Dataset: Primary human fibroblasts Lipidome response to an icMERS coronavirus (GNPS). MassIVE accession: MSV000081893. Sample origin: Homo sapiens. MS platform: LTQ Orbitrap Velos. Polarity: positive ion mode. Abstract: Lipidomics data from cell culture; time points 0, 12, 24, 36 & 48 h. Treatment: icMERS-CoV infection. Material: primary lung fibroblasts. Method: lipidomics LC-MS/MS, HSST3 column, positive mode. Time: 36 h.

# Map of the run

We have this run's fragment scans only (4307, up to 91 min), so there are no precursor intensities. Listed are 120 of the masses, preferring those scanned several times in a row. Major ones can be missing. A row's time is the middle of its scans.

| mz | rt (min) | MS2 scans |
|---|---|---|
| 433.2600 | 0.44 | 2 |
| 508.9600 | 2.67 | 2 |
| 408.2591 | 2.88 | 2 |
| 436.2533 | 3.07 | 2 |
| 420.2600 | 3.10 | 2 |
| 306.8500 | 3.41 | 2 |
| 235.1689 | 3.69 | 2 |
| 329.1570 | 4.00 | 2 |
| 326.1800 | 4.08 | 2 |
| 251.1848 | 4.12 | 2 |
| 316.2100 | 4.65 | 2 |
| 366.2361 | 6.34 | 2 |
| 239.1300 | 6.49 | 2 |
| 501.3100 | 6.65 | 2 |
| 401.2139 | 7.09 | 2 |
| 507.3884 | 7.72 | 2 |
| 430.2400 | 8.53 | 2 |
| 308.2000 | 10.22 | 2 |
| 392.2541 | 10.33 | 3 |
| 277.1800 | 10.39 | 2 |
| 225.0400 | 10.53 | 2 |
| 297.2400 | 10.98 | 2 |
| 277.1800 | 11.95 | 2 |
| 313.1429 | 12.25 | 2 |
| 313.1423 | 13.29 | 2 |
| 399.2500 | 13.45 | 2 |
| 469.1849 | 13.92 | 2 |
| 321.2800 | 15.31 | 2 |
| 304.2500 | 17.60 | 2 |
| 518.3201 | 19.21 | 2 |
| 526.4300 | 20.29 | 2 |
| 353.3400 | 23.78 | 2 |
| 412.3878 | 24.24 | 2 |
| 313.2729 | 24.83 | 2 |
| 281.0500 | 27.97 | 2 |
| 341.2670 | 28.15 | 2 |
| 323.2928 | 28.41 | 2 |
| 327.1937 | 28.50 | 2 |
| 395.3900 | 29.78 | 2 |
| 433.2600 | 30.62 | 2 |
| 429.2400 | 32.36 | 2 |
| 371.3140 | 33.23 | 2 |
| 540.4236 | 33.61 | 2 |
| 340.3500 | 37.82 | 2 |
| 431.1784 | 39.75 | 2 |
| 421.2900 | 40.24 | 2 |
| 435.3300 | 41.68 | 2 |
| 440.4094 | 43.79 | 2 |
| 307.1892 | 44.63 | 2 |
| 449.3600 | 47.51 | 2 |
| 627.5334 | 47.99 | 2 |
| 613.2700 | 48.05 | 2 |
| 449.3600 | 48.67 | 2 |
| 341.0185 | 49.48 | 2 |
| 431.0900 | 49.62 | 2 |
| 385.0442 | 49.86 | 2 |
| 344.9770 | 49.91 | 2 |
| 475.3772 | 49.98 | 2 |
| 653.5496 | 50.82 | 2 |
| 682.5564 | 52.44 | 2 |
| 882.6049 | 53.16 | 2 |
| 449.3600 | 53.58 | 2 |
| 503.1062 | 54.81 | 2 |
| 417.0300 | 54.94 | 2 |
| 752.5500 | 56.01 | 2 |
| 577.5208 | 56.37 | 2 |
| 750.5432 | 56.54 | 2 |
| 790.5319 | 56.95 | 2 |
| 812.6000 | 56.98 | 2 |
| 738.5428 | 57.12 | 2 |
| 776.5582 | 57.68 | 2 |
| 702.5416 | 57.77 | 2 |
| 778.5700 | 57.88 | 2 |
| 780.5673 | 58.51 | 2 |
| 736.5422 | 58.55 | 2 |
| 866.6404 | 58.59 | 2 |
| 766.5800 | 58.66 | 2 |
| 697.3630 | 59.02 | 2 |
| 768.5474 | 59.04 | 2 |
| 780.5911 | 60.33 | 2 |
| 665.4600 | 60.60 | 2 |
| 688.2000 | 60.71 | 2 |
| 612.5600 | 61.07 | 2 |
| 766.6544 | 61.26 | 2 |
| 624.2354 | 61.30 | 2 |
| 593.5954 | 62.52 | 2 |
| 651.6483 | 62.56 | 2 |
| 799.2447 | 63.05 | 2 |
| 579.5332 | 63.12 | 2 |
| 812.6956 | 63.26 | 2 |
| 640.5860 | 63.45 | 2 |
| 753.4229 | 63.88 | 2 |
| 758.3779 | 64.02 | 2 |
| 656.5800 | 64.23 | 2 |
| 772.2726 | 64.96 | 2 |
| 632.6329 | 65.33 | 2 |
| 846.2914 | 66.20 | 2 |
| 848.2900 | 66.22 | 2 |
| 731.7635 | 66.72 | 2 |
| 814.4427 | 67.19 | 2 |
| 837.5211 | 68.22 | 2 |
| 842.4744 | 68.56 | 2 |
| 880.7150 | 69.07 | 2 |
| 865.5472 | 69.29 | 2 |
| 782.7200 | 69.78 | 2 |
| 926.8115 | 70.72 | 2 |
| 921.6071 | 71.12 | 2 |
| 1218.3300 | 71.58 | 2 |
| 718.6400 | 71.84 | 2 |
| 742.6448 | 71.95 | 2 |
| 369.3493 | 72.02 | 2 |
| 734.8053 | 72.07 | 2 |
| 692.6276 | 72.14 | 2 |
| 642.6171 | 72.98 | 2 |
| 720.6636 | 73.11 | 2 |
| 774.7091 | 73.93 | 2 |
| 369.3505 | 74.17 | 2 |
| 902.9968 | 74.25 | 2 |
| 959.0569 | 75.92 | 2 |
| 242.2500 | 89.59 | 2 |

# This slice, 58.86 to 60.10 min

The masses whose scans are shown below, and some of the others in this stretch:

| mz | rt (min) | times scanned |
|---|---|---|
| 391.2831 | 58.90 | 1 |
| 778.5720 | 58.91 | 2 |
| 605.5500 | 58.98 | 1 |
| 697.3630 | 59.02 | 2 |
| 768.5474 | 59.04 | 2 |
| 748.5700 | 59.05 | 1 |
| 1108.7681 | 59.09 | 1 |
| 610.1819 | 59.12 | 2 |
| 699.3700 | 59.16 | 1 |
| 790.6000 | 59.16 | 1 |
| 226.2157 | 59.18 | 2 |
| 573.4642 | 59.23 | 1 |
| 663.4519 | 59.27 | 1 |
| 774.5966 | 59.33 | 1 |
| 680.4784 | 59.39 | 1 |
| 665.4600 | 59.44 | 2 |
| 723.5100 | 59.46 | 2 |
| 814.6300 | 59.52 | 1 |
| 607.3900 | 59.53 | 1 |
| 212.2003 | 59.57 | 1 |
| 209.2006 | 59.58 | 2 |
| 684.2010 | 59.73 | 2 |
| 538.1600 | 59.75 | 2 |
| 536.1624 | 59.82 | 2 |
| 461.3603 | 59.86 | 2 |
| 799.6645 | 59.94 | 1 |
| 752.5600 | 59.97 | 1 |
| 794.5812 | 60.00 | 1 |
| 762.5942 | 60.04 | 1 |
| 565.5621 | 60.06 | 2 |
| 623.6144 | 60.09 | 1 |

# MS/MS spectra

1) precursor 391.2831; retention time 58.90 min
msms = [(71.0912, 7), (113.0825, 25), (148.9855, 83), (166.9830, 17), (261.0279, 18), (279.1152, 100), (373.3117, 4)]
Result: Best ion formula, uncertain: C24H39O4+. A better scan would help confirm this. Much of the strong signal is not assigned to this ion.

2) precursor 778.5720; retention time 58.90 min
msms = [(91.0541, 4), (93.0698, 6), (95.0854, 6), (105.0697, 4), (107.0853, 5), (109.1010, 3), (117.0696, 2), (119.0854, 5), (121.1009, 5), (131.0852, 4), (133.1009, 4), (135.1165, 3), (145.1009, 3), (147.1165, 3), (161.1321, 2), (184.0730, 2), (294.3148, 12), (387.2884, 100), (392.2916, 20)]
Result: Best ion formula, uncertain: C45H81NO7P+. A better scan would help confirm this. Estimated probability 0.71.
Peak formulas, by exact mass:
- 93.0698: C7H9+
- 95.0854: C7H11+
- 105.0697: C8H9+
- 107.0853: C8H11+
- 119.0854: C9H11+
- 121.1009: C9H13+
- 133.1009: C10H13+
- 294.3148: C20H40N+
- 387.2884: C25H39O3+

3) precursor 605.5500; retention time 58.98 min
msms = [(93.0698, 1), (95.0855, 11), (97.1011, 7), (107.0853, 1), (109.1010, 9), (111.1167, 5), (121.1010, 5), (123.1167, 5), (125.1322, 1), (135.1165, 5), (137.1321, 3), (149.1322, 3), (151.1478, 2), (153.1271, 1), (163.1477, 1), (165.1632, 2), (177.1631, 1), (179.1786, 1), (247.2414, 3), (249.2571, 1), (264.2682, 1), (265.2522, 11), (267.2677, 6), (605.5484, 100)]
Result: The ion is C39H73O4+. Estimated probability 0.96. Likely class: Glycerolipids.
Peak formulas, by exact mass:
- 93.0698: C7H9+
- 95.0855: C7H11+
- 97.1011: C7H13+
- 107.0853: C8H11+
- 109.1010: C8H13+
- 111.1167: C8H15+
- 121.1010: C9H13+
- 123.1167: C9H15+
- 125.1322: C9H17+
- 135.1165: C10H15+
- 137.1321: C10H17+
- 149.1322: C11H17+
- 151.1478: C11H19+
- 153.1271: C10H17O+
- 163.1477: C12H19+
- 165.1632: C12H21+
- 177.1631: C13H21+
- 179.1786: C13H23+
- 247.2414: C18H31+
- 249.2571: C18H33+
- 265.2522: C18H33O+
- 267.2677: C18H35O+
- 605.5484: C39H73O4+ precursor

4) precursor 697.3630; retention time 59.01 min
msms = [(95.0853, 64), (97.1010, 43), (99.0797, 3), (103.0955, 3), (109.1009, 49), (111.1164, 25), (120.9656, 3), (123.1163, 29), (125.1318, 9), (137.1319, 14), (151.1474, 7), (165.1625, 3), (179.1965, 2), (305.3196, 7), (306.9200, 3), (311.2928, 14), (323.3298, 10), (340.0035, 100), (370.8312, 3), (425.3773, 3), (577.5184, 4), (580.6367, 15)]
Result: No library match. Formula: undetermined. Low-mass fragments fit 137.1319 C10H17+, 125.1318 C9H17+, 123.1163 C9H15+, 111.1164 C8H15+, 109.1009 C8H13+, 97.1010 C7H13+, 95.0853 C7H11+.

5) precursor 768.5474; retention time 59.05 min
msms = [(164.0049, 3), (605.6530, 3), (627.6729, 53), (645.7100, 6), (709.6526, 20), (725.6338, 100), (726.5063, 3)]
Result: The ion is C41H80NNaO8P+. A better scan would help confirm this. Much of the strong signal is not assigned to this ion.

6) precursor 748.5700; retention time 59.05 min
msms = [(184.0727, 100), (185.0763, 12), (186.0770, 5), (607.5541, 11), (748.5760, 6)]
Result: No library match. Ranked ion formulas (unconfirmed): C42H79NNaO8+, score 0.09. Neutral losses: C2H8NO4P to 607.5541.

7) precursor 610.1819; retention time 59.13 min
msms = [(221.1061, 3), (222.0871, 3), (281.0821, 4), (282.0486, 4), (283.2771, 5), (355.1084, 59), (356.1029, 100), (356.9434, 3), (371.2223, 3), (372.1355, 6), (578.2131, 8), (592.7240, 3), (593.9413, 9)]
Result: Reads as siloxane background ion. A better scan would help confirm this. Estimated probability 0.93.

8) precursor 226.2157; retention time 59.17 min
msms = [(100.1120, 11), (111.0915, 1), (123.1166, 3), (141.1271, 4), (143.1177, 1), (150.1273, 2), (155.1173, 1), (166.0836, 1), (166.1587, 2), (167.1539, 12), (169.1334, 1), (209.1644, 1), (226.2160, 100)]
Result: Best ion formula, uncertain: C14H28NO+. The call may need more than this one scan. Estimated probability 0.74.
Peak formulas, by exact mass:
- 100.1120: C6H14N+
- 123.1166: C9H15+
- 141.1271: C9H17O+
- 166.1587: C11H20N+
- 226.2160: C14H28NO+ precursor

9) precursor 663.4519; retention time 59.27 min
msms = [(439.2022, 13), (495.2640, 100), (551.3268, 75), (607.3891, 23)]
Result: Likely Tris(2,4-di-tert-butylphenyl)phosphate, CC(C)(C)c1ccc(OP(=O)(Oc2ccc(C(C)(C)C)cc2C(C)(C)C)Oc2ccc(C(C)(C)C)cc2C(C)(C)C)c(C(C)(C)C)c1 or a close isomer (C42H63O4P, [M+H]+). Estimated probability 0.75. Likely class: Organic phosphoric acids and derivatives.
Peak formulas, by exact mass:
- 439.2022: C26H32O4P+
- 495.2640: C30H40O4P+
- 551.3268: C34H48O4P+
- 607.3891: C38H56O4P+
Ranked candidates for C42H63O4P [M+H]+:
- Tris(2,4-di-tert-butylphenyl)phosphate, CC(C)(C)c1ccc(OP(=O)(Oc2ccc(C(C)(C)C)cc2C(C)(C)C)Oc2ccc(C(C)(C)C)cc2C(C)(C)C)c(C(C)(C)C)c1 40%
- tris(3,5-ditert-butylphenyl) phosphate, CC(C)(C)c1cc(OP(=O)(Oc2cc(C(C)(C)C)cc(C(C)(C)C)c2)Oc2cc(C(C)(C)C)cc(C(C)(C)C)c2)cc(C(C)(C)C)c1 4%
- something else 56%

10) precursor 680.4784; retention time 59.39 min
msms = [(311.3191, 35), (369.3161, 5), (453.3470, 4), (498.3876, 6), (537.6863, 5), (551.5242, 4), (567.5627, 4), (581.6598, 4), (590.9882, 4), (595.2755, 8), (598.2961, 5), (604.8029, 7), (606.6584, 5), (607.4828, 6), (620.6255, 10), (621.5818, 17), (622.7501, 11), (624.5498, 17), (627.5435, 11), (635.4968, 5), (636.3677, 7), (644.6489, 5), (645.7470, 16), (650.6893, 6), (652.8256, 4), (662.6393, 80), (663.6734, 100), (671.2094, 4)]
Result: Best ion formula, uncertain: C42H67NO4P+. Another ion of the same compound would help confirm this. Much of the strong signal is not assigned to this ion.

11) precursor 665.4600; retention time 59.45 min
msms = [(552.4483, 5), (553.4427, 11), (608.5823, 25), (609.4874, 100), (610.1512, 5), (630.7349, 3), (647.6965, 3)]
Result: Best ion formula, uncertain: C42H64O4P+. The selected precursor is its M+2 isotope peak.

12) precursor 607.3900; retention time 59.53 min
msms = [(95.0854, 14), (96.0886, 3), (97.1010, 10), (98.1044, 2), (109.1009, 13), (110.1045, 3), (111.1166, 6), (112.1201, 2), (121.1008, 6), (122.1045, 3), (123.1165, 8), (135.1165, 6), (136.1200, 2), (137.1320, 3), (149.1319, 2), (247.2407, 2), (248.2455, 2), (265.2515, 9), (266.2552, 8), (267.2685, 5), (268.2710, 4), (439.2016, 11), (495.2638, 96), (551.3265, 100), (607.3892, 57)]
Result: C38H56O4P+; most likely C38H55O4P as [M+H]+. No structure assigned. Estimated probability 0.81.
Peak formulas, by exact mass:
- 95.0854: C7H11+
- 97.1010: C7H13+
- 109.1009: C8H13+
- 111.1166: C8H15+
- 121.1008: C9H13+
- 123.1165: C9H15+
- 135.1165: C10H15+
- 265.2515: C18H33O+
- 267.2685: C18H35O+
- 439.2016: C26H32O4P+
- 495.2638: C30H40O4P+
- 551.3265: C34H48O4P+
- 607.3892: C38H56O4P+ precursor
Ranked candidates for C38H55O4P [M+H]+:
- CC(C)(C)c1ccc(OP(=O)(Oc2ccc(C(C)(C)C)cc2C(C)(C)C)Oc2ccc(C(C)(C)C)cc2C(C)(C)C)cc1 (in silico) 15%
- (2-tert-butylphenyl) bis(2,4-ditert-butylphenyl) phosphate, CC(C)(C)c1ccc(OP(=O)(Oc2ccccc2C(C)(C)C)Oc2ccc(C(C)(C)C)cc2C(C)(C)C)c(C(C)(C)C)c1 6%
- something else 79%

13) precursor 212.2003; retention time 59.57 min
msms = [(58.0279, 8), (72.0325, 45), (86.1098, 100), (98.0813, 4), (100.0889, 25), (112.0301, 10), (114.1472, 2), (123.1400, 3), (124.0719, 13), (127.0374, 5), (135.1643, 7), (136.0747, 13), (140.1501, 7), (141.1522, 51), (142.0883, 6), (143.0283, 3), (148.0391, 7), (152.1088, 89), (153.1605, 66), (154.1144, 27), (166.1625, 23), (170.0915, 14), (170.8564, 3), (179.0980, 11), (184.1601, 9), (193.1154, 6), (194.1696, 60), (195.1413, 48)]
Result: Best ion formula, uncertain: C13H26NO+. Much of the strong signal is not assigned to this ion.

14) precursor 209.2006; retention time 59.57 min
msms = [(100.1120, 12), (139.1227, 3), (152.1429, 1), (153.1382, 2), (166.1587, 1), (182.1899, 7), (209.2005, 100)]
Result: C13H25N2+; most likely C13H24N2 as [M+H]+. No structure assigned. Estimated probability 0.82.
Peak formulas, by exact mass:
- 100.1120: C6H14N+
- 139.1227: C8H15N2+
- 152.1429: C10H18N+
- 153.1382: C9H17N2+
- 166.1587: C11H20N+
- 182.1899: C12H24N+
- 209.2005: C13H25N2+ precursor

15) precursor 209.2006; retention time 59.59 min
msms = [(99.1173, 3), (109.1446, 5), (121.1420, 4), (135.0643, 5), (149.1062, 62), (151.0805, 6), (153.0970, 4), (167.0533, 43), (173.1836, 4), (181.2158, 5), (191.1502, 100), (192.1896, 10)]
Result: The ion is C13H25N2+. A better scan would help confirm this. Much of the strong signal is not assigned to this ion.

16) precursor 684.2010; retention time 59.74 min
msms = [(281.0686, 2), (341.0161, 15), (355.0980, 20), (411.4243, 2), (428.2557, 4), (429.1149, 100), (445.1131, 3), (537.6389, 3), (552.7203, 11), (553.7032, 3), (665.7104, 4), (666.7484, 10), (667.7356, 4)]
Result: Reads as siloxane background ion. A better scan would help confirm this. Estimated probability 0.93.

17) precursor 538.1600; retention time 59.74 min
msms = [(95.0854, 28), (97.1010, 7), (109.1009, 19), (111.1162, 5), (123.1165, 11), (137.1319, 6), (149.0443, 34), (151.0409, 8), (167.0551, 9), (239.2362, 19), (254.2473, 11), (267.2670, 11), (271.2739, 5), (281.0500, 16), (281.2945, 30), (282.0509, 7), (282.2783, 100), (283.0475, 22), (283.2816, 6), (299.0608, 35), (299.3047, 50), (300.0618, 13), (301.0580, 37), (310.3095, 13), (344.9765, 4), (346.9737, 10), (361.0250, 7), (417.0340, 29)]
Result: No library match. Formula: undetermined. Low-mass fragments fit 123.1165 C9H15+, 111.1162 C8H15+, 109.1009 C8H13+, 97.1010 C7H13+, 95.0854 C7H11+.

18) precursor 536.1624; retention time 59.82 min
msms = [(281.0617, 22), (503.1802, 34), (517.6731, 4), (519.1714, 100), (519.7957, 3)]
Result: Reads as siloxane background ion. A better scan would help confirm this. Estimated probability 0.93.

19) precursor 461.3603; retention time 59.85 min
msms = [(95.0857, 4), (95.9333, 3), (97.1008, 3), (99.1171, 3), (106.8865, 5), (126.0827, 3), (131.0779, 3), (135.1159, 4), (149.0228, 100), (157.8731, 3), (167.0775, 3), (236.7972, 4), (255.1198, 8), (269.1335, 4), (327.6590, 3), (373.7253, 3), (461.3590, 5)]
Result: C29H49O4+; most likely C29H48O4 as [M+H]+. No structure assigned. Estimated probability 0.81. Likely class: Benzene and substituted derivatives.
Peak formulas, by exact mass:
- 135.1159: C10H15+
- 149.0228: C8H5O3+
- 461.3590: C29H49O4+ precursor
Ranked candidates for C29H48O4 [M+H]+:
- 1-O-decyl 2-O-undecyl benzene-1,2-dicarboxylate, CCCCCCCCCCCOC(=O)c1ccccc1C(=O)OCCCCCCCCCC 15%
- 2-henicosoxycarbonylbenzoic acid, CCCCCCCCCCCCCCCCCCCCCOC(=O)c1ccccc1C(=O)O 15%
- 2-O-hexadecyl 1-O-pentyl benzene-1,2-dicarboxylate, CCCCCCCCCCCCCCCCOC(=O)c1ccccc1C(=O)OCCCCC 3%
- 2-O-heptan-2-yl 1-O-tetradecyl benzene-1,2-dicarboxylate, CCCCCCCCCCCCCCOC(=O)c1ccccc1C(=O)OC(C)CCCCC 3%
- something else 64%

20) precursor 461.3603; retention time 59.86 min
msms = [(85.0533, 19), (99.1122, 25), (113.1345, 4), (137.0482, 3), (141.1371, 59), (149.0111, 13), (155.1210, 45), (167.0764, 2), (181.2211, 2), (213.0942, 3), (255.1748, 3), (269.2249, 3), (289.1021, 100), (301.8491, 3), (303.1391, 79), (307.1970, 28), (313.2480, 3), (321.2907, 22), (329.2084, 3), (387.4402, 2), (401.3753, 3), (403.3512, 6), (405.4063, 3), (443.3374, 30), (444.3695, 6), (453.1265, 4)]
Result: Best ion formula, uncertain: C29H49O4+. A better scan would help confirm this. Much of the strong signal is not assigned to this ion.

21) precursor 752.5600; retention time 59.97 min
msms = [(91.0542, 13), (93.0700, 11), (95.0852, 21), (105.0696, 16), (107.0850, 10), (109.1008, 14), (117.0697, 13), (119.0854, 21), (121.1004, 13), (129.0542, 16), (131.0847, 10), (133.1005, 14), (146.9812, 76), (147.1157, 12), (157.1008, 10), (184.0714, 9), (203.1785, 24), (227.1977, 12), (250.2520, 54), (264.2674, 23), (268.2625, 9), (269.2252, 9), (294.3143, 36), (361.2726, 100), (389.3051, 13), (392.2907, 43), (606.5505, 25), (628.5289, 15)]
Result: The ion is C43H79NO7P+. Estimated probability 0.97. Likely class: Glycerophospholipids.
Peak formulas, by exact mass:
- 91.0542: C7H7+
- 93.0700: C7H9+
- 95.0852: C7H11+
- 105.0696: C8H9+
- 107.0850: C8H11+
- 109.1008: C8H13+
- 117.0697: C9H9+
- 119.0854: C9H11+
- 121.1004: C9H13+
- 129.0542: C6H9O3+
- 131.0847: C10H11+
- 133.1005: C10H13+
- 147.1157: C11H15+
- 157.1008: C12H13+
- 184.0714: C5H15NO4P+
- 203.1785: C15H23+
- 250.2520: C17H32N+
- 264.2674: C18H34N+
- 268.2625: C17H34NO+
- 269.2252: C20H29+
- 294.3143: C20H40N+
- 361.2726: C23H37O3+
- 389.3051: C25H41O3+
- 628.5289: C40H70NO4+

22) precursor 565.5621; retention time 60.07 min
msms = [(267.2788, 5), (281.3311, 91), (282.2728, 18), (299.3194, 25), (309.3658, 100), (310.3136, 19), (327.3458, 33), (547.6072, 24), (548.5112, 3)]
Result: The ion is C36H73N2O2+. A better scan would help confirm this. Much of the strong signal is not assigned to this ion.

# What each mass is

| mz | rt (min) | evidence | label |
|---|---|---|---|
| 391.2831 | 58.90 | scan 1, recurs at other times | tentatively C24H39O4+ (the spectrum may be mixed) (perhaps background, or a peak's tail) |
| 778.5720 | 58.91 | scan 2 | tentatively C45H81NO7P+ |
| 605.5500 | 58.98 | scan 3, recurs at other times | C39H73O4+ (perhaps background, or a peak's tail) |
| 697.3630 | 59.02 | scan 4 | not assigned |
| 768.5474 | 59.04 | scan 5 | probably C41H80NNaO8P+ (the spectrum may be mixed) |
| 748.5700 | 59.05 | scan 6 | not assigned |
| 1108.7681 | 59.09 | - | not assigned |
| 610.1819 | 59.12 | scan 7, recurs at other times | probably a siloxane background ion (perhaps background, or a peak's tail) |
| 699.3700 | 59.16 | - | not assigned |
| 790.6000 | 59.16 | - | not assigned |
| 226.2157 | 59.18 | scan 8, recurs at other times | tentatively C14H28NO+ (perhaps background, or a peak's tail) |
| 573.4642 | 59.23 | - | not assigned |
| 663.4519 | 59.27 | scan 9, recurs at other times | likely Tris(2,4-di-tert-butylphenyl)phosphate or an isomer, C42H63O4P [M+H]+, usually a lab contaminant (perhaps background, or a peak's tail) |
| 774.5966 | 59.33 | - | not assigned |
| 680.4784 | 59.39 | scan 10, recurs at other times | tentatively C42H67NO4P+ (the spectrum may be mixed) (perhaps background, or a peak's tail) |
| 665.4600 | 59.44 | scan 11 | perhaps an isotope peak of C42H64O4P+ |
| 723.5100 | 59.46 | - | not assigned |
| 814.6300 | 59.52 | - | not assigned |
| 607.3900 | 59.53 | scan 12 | probably C38H55O4P [M+H]+ |
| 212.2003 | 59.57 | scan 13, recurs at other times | tentatively C13H26NO+ (the spectrum may be mixed) (perhaps background, or a peak's tail) |
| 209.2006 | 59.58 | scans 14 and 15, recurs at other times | probably C13H24N2 [M+H]+ (perhaps background, or a peak's tail) |
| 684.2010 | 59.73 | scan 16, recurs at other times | probably a siloxane background ion (perhaps background, or a peak's tail) |
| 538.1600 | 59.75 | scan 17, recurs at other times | not assigned (perhaps background, or a peak's tail) |
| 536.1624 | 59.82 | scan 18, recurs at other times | probably a siloxane background ion (perhaps background, or a peak's tail) |
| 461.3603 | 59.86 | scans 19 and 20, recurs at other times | probably C29H48O4 [M+H]+ (perhaps background, or a peak's tail) |
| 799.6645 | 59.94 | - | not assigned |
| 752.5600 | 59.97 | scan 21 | C43H79NO7P+ |
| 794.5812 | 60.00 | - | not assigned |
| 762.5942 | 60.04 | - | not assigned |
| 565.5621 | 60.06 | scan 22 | probably C36H73N2O2+ (the spectrum may be mixed) |
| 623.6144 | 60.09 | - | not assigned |